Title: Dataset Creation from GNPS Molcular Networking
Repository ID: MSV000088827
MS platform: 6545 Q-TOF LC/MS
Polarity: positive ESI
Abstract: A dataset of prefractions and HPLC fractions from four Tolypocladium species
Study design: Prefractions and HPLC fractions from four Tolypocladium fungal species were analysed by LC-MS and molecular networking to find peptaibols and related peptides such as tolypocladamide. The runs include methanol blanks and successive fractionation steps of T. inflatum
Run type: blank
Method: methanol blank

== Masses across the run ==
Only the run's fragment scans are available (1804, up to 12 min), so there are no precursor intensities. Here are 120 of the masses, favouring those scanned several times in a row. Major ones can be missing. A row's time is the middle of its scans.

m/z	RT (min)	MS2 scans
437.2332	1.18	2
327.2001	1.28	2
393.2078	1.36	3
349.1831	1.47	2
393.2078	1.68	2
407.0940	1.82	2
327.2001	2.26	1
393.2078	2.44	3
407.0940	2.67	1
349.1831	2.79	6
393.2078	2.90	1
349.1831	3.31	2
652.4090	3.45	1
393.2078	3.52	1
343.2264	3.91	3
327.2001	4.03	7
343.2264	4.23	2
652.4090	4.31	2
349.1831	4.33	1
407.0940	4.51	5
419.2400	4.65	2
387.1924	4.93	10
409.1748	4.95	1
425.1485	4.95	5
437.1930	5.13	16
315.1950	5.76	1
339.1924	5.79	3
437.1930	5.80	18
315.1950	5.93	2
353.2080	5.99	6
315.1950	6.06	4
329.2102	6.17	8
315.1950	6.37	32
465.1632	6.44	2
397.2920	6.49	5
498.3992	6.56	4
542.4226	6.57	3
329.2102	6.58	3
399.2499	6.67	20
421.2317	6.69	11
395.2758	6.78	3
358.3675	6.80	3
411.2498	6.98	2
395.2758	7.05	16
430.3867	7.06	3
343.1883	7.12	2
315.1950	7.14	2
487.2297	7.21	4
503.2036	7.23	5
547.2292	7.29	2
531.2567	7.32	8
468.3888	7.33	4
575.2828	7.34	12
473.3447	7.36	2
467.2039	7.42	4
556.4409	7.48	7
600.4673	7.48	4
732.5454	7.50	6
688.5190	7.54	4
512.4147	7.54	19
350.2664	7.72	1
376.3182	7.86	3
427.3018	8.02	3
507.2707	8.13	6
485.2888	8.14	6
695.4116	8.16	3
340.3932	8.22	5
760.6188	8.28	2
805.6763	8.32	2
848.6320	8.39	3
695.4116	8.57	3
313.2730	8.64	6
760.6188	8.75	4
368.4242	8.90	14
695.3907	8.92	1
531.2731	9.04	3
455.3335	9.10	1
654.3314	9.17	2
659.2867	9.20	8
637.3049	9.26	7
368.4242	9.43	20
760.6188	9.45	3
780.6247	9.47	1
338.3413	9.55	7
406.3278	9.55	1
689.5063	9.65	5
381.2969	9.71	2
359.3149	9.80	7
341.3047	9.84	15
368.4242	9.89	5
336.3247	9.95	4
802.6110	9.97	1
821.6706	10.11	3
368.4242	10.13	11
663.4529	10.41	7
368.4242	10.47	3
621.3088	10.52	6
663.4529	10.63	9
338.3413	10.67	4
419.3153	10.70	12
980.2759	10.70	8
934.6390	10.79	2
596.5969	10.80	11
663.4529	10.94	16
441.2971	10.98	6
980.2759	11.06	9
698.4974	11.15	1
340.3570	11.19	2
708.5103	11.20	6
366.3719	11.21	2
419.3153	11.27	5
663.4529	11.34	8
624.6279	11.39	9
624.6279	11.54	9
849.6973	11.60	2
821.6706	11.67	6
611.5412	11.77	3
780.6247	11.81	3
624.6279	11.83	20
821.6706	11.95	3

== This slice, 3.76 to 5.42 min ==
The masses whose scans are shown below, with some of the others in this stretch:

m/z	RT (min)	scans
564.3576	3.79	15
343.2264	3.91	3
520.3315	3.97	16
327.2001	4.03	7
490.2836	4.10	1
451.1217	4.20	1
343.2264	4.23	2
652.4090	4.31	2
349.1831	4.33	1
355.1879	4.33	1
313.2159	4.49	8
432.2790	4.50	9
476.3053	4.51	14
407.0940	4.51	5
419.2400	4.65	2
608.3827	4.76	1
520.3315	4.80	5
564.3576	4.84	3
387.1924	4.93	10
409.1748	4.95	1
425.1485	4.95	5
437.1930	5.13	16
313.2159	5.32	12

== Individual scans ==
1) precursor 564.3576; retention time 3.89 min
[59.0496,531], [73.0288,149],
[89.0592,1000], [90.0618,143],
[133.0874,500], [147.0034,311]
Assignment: Ion formula C24H54NO13+; adduct and structure open. Likely class: Organooxygen compounds.
Annotated peaks: m/z 89.0592 C4H9O2+; m/z 73.0288 C3H5O2+; m/z 59.0496 C3H7O+

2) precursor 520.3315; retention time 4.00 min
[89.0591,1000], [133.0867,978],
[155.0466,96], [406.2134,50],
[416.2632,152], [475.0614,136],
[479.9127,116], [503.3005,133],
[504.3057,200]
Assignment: C22H46O12, seen as [M+NH4]+; assigned to undecaethylene glycol, OCCOCCOCCOCCOCCOCCOCCOCCOCCOCCOCCO. Likely class: Organooxygen compounds.
Structure candidates for C22H46O12 [M+NH4]+, most likely first: undecaethylene glycol, OCCOCCOCCOCCOCCOCCOCCOCCOCCOCCOCCO 91%; other 9%
Annotated peaks: m/z 416.2632 C21H38NO7+; m/z 133.0867 C6H13O3+ (*CCOCCOCCO); m/z 89.0591 C4H9O2+ (*CCOCCO)

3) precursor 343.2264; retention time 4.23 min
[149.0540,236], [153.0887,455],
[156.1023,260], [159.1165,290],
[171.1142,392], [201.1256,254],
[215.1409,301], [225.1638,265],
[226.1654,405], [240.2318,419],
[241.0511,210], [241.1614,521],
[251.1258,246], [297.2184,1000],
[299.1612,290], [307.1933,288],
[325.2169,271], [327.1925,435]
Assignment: Tentative composition C22H31O3+. Some main peaks are unassigned, so the spectrum may be mixed.

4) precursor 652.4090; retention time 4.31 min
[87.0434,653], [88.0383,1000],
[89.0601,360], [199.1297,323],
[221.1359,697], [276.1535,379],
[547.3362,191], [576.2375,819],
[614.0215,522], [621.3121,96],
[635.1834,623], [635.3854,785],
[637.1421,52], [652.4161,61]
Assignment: Low-mass fragments fit 89.0601 C4H9O2+, 88.0383 C3H6NO2+, 87.0434 C4H7O2+.

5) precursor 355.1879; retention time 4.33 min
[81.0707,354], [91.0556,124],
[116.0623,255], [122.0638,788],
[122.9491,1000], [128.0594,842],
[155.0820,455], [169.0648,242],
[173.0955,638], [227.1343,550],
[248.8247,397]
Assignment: Tentative composition C20H28NaO4+.

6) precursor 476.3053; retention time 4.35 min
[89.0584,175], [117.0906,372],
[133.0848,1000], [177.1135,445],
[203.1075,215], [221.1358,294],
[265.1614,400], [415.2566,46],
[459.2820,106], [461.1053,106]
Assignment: Ion formula C20H46NO11+; adduct and structure open.
Annotated peaks: m/z 459.2820 C20H43O11+ (NH3 lost); m/z 203.1075 C13H15O2+; m/z 177.1135 C11H15NO+•; m/z 133.0848 C6H13O3+; m/z 117.0906 C6H13O2+

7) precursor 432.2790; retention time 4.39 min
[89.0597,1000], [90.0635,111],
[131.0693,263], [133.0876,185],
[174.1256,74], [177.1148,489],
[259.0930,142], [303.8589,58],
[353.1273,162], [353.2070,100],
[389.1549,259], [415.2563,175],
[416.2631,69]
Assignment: Ion formula C18H42NO10+; adduct and structure open. Likely class: Organooxygen compounds.
Annotated peaks: m/z 177.1148 C11H15NO+•; m/z 131.0693 C6H11O3+; m/z 89.0597 C4H9O2+

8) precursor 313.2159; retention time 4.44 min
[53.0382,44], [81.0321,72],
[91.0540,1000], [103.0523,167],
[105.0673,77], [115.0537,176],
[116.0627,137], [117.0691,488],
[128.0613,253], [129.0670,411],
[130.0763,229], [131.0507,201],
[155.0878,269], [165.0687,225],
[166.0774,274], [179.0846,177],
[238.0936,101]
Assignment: Ion formula C21H29O2+; adduct and structure open.
Annotated peaks: m/z 166.0774 C13H10+•; m/z 165.0687 C13H9+; m/z 128.0613 C10H8+•; m/z 117.0691 C9H9+; m/z 116.0627 C9H8+•; m/z 115.0537 C9H7+; m/z 91.0540 C7H7+; m/z 53.0382 C4H5+

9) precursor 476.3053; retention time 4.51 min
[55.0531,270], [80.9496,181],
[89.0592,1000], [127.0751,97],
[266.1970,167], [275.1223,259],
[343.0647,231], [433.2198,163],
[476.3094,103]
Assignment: Likely decaethylene glycol, OCCOCCOCCOCCOCCOCCOCCOCCOCCOCCO (C20H42O11, [M+NH4]+).
Structure candidates for C20H42O11 [M+NH4]+, most likely first: decaethylene glycol, OCCOCCOCCOCCOCCOCCOCCOCCOCCOCCO 75%; other 25%
Annotated peaks: m/z 476.3094 precursor; m/z 266.1970 C12H28NO5+; m/z 127.0751 C7H11O2+; m/z 89.0592 C4H9O2+ (*CCOCCO); m/z 55.0531 C4H7+

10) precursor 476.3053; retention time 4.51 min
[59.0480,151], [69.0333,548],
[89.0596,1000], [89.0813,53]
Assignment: Tentatively decaethylene glycol, OCCOCCOCCOCCOCCOCCOCCOCCOCCOCCO (C20H42O11, [M+NH4]+). Likely class: Organooxygen compounds.
Structure candidates for C20H42O11 [M+NH4]+, most likely first: decaethylene glycol, OCCOCCOCCOCCOCCOCCOCCOCCOCCOCCO 65%; other 35%
Annotated peaks: m/z 89.0596 C4H9O2+; m/z 69.0333 C4H5O+; m/z 59.0480 C3H7O+

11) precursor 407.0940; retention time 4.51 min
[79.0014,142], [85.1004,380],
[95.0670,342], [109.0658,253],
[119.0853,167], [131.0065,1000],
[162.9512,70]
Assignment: Low-mass fragments fit 119.0853 C9H11+, 85.1004 C6H13+.

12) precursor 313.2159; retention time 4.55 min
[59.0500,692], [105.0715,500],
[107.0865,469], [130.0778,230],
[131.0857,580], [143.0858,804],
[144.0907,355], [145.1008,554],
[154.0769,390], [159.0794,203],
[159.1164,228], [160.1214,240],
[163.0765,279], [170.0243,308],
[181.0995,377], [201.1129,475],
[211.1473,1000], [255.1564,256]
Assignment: Ion formula C21H29O2+; adduct and structure open.
Annotated peaks: m/z 211.1473 C16H19+; m/z 159.1164 C12H15+; m/z 159.0794 C11H11O+; m/z 154.0769 C12H10+•; m/z 145.1008 C11H13+; m/z 143.0858 C11H11+; m/z 131.0857 C10H11+; m/z 130.0778 C10H10+•; m/z 59.0500 C3H7O+

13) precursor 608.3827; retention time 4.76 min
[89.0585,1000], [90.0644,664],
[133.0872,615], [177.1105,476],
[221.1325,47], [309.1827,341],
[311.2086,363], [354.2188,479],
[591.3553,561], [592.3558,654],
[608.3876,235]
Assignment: Tentative composition C26H58NO14+.

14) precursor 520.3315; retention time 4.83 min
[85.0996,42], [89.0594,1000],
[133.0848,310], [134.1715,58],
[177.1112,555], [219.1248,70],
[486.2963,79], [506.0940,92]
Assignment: C22H46O12, seen as [M+NH4]+; assigned to undecaethylene glycol, OCCOCCOCCOCCOCCOCCOCCOCCOCCOCCOCCO.
Structure candidates for C22H46O12 [M+NH4]+, most likely first: undecaethylene glycol, OCCOCCOCCOCCOCCOCCOCCOCCOCCOCCOCCO 92%; other 8%
Annotated peaks: m/z 177.1112 C8H17O4+ (*CCOCCOCCOCCO); m/z 133.0848 C6H13O3+ (*CCOCCOCCO); m/z 89.0594 C4H9O2+ (*CCOCCO)

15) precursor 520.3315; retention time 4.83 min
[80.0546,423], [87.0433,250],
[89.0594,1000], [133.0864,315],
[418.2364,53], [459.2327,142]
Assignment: C22H46O12, seen as [M+NH4]+; assigned to undecaethylene glycol, OCCOCCOCCOCCOCCOCCOCCOCCOCCOCCOCCO. Likely class: Organooxygen compounds.
Structure candidates for C22H46O12 [M+NH4]+, most likely first: undecaethylene glycol, OCCOCCOCCOCCOCCOCCOCCOCCOCCOCCOCCO 90%; other 10%
Annotated peaks: m/z 133.0864 C6H13O3+ (*CCOCCOCCO); m/z 89.0594 C4H9O2+ (*CCOCCO); m/z 87.0433 C4H7O2+

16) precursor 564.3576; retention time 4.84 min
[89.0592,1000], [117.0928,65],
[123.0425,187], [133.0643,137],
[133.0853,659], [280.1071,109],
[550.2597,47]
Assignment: C24H50O13, seen as [M+NH4]+; assigned to dodecaethylene glycol, OCCOCCOCCOCCOCCOCCOCCOCCOCCOCCOCCOCCO. Likely class: Organooxygen compounds.
Structure candidates for C24H50O13 [M+NH4]+, most likely first: dodecaethylene glycol, OCCOCCOCCOCCOCCOCCOCCOCCOCCOCCOCCOCCO 92%; other 8%
Annotated peaks: m/z 133.0853 C6H13O3+ (*CCOCCOCCO); m/z 133.0643 C9H9O+; m/z 89.0592 C4H9O2+ (*CCOCCO)

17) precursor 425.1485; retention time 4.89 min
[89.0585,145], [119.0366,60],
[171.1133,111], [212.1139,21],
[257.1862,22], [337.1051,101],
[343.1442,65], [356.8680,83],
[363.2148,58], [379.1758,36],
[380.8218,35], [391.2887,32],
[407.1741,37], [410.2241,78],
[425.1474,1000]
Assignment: Tentative composition C19H31KO6P+. Another ion of the same compound would help confirm this.

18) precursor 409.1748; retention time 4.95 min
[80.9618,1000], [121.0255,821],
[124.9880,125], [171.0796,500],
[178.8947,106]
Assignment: Tentative composition C19H31NaO6P+. Another ion of the same compound would help confirm this.
Annotated peaks: m/z 171.0796 C12H11O+; m/z 121.0255 C5H6NaO2+

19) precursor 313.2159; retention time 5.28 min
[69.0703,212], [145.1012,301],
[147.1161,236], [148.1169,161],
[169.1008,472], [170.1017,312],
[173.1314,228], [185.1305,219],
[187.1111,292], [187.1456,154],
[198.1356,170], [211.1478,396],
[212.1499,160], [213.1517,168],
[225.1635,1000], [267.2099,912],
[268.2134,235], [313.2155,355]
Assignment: Ion formula C21H29O2+; adduct and structure open.
Annotated peaks: m/z 313.2155 precursor; m/z 267.2099 C20H27+ (CH2O2 lost); m/z 225.1635 C17H21+ (C4H8O2 lost); m/z 211.1478 C16H19+; m/z 187.1111 C13H15O+; m/z 173.1314 C13H17+; m/z 169.1008 C13H13+; m/z 147.1161 C11H15+; m/z 145.1012 C11H13+; m/z 69.0703 C5H9+

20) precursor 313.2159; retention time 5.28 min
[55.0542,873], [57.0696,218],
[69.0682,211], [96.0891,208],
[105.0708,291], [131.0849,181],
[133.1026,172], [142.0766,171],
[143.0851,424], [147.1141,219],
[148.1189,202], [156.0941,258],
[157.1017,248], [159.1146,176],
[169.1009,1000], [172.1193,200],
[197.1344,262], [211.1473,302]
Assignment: Ion formula C21H29O2+; adduct and structure open.
Annotated peaks: m/z 211.1473 C16H19+; m/z 169.1009 C13H13+; m/z 157.1017 C12H13+; m/z 156.0941 C12H12+•; m/z 143.0851 C11H11+; m/z 142.0766 C11H10+•; m/z 131.0849 C10H11+; m/z 57.0696 C4H9+; m/z 55.0542 C4H7+

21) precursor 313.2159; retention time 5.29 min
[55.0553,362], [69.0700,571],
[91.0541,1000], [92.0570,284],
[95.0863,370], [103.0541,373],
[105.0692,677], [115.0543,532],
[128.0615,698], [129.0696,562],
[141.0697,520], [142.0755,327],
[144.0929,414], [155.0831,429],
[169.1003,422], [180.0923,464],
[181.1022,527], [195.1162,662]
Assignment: Ion C21H29O2+, likely [M+H]+ of C21H28O2; structure open.
Structure candidates for C21H28O2 [M+H]+, most likely first: COC(=O)C12CCCC(C)(C)C1C=Cc1cc(C(C)C)ccc12 8%; COC(=O)C1(C)CCCC2(C)c3ccc(C(C)C)cc3C=CC12 6%; other 86%
Annotated peaks: m/z 195.1162 C15H15+; m/z 180.0923 C14H12+•; m/z 169.1003 C13H13+; m/z 144.0929 C11H12+•; m/z 141.0697 C11H9+; m/z 129.0696 C10H9+; m/z 128.0615 C10H8+•; m/z 115.0543 C9H7+; m/z 105.0692 C8H9+; m/z 103.0541 C8H7+; m/z 95.0863 C7H11+; m/z 91.0541 C7H7+; m/z 69.0700 C5H9+

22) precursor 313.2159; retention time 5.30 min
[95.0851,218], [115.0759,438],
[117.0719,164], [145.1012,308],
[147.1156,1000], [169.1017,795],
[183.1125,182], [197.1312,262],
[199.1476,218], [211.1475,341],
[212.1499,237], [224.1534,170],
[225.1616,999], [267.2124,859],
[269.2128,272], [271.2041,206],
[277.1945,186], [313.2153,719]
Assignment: Ion C21H29O2+, likely [M+H]+ of C21H28O2; structure open.

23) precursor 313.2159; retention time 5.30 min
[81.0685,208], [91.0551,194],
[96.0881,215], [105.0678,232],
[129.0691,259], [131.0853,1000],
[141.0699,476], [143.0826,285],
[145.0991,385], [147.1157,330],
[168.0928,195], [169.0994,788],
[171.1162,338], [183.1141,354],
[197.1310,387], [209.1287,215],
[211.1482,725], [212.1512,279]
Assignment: Ion formula C21H29O2+; adduct and structure open.

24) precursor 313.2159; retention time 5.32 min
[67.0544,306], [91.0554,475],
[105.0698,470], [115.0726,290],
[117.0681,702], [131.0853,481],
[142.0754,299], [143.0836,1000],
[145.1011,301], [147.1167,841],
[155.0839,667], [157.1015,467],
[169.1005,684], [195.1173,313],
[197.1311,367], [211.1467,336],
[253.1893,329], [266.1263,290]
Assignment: Ion formula C21H29O2+; adduct and structure open.

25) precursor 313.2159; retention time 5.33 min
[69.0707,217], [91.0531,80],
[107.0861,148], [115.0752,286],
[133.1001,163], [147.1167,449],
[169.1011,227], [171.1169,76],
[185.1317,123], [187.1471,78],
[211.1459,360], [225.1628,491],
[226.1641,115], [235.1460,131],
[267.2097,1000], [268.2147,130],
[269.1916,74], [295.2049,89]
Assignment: Ion formula C21H29O2+; adduct and structure open. Likely class: Prenol lipids.
Annotated peaks: m/z 295.2049 C21H27O+ (H2O lost); m/z 267.2097 C20H27+ (CH2O2 lost); m/z 225.1628 C17H21+ (C4H8O2 lost); m/z 187.1471 C14H19+; m/z 185.1317 C14H17+; m/z 171.1169 C13H15+; m/z 169.1011 C13H13+; m/z 147.1167 C11H15+; m/z 133.1001 C10H13+; m/z 115.0752 C6H11O2+; m/z 107.0861 C8H11+; m/z 91.0531 C7H7+; m/z 69.0707 C5H9+

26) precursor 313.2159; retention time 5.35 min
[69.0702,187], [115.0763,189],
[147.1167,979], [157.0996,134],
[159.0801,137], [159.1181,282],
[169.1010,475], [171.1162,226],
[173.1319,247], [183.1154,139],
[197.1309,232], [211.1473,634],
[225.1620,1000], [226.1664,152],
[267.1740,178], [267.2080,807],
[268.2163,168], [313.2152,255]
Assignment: Ion formula C21H29O2+; adduct and structure open. This scan alone may not settle the call.

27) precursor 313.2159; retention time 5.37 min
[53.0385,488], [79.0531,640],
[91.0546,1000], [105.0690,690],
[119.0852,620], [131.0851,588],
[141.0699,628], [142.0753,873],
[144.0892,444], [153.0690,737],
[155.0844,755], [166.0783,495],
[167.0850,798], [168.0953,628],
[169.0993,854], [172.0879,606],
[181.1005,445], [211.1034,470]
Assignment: Ion formula C21H29O2+; adduct and structure open.
Annotated peaks: m/z 181.1005 C14H13+; m/z 172.0879 C12H12O+•; m/z 167.0850 C13H11+; m/z 166.0783 C13H10+•; m/z 155.0844 C12H11+; m/z 153.0690 C12H9+; m/z 141.0699 C11H9+; m/z 131.0851 C10H11+; m/z 119.0852 C9H11+; m/z 105.0690 C8H9+; m/z 91.0546 C7H7+; m/z 53.0385 C4H5+

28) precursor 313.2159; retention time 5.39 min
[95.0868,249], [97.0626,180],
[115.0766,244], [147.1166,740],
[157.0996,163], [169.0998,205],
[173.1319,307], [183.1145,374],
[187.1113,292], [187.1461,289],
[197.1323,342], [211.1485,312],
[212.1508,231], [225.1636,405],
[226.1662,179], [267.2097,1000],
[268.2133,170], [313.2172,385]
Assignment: Ion formula C21H29O2+; adduct and structure open. This scan alone may not settle the call.
Annotated peaks: m/z 313.2172 precursor; m/z 267.2097 C20H27+ (CH2O2 lost); m/z 225.1636 C17H21+ (C4H8O2 lost); m/z 211.1485 C16H19+; m/z 197.1323 C15H17+; m/z 187.1113 C13H15O+; m/z 173.1319 C13H17+; m/z 147.1166 C11H15+

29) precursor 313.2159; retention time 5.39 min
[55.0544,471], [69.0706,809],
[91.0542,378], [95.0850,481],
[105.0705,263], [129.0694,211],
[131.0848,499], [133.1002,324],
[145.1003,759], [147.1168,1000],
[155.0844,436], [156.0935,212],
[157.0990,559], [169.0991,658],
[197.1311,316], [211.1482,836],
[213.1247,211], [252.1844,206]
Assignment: Ion formula C21H29O2+; adduct and structure open.
Annotated peaks: m/z 211.1482 C16H19+; m/z 197.1311 C15H17+; m/z 156.0935 C12H12+•; m/z 155.0844 C12H11+; m/z 147.1168 C11H15+; m/z 145.1003 C11H13+; m/z 133.1002 C10H13+; m/z 131.0848 C10H11+; m/z 129.0694 C10H9+; m/z 105.0705 C8H9+; m/z 95.0850 C7H11+; m/z 91.0542 C7H7+; m/z 69.0706 C5H9+; m/z 55.0544 C4H7+

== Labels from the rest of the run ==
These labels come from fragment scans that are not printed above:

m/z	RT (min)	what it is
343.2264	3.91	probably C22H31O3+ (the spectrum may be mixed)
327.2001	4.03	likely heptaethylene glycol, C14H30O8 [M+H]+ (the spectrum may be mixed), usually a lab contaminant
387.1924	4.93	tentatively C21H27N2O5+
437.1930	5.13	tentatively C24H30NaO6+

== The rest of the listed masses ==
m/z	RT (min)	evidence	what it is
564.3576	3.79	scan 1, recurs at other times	C24H54NO13+ (perhaps background, or a peak's tail)
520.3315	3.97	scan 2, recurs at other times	undecaethylene glycol, C22H46O12 [M+NH4]+, usually a lab contaminant (perhaps background, or a peak's tail)
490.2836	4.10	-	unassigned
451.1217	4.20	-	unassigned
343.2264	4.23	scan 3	tentatively C22H31O3+ (the spectrum may be mixed)
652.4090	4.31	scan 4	unassigned
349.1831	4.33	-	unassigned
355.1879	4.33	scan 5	tentatively C20H28NaO4+
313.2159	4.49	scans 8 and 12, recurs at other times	C21H29O2+ (perhaps background, or a peak's tail)
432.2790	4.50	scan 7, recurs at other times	C18H42NO10+ (perhaps background, or a peak's tail)
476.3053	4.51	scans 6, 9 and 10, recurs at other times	likely decaethylene glycol, C20H42O11 [M+NH4]+, usually a lab contaminant (perhaps background, or a peak's tail)
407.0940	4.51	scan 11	unassigned
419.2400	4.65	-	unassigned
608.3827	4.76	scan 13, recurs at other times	tentatively C26H58NO14+ (perhaps background, or a peak's tail)
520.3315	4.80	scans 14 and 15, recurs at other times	undecaethylene glycol, C22H46O12 [M+NH4]+, usually a lab contaminant (perhaps background, or a peak's tail)
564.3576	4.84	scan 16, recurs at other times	dodecaethylene glycol, C24H50O13 [M+NH4]+, usually a lab contaminant (perhaps background, or a peak's tail)
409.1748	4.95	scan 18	tentatively C19H31NaO6P+
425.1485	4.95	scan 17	tentatively C19H31KO6P+
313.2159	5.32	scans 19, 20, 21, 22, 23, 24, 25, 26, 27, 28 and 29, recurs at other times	probably C21H28O2 [M+H]+ (perhaps background, or a peak's tail)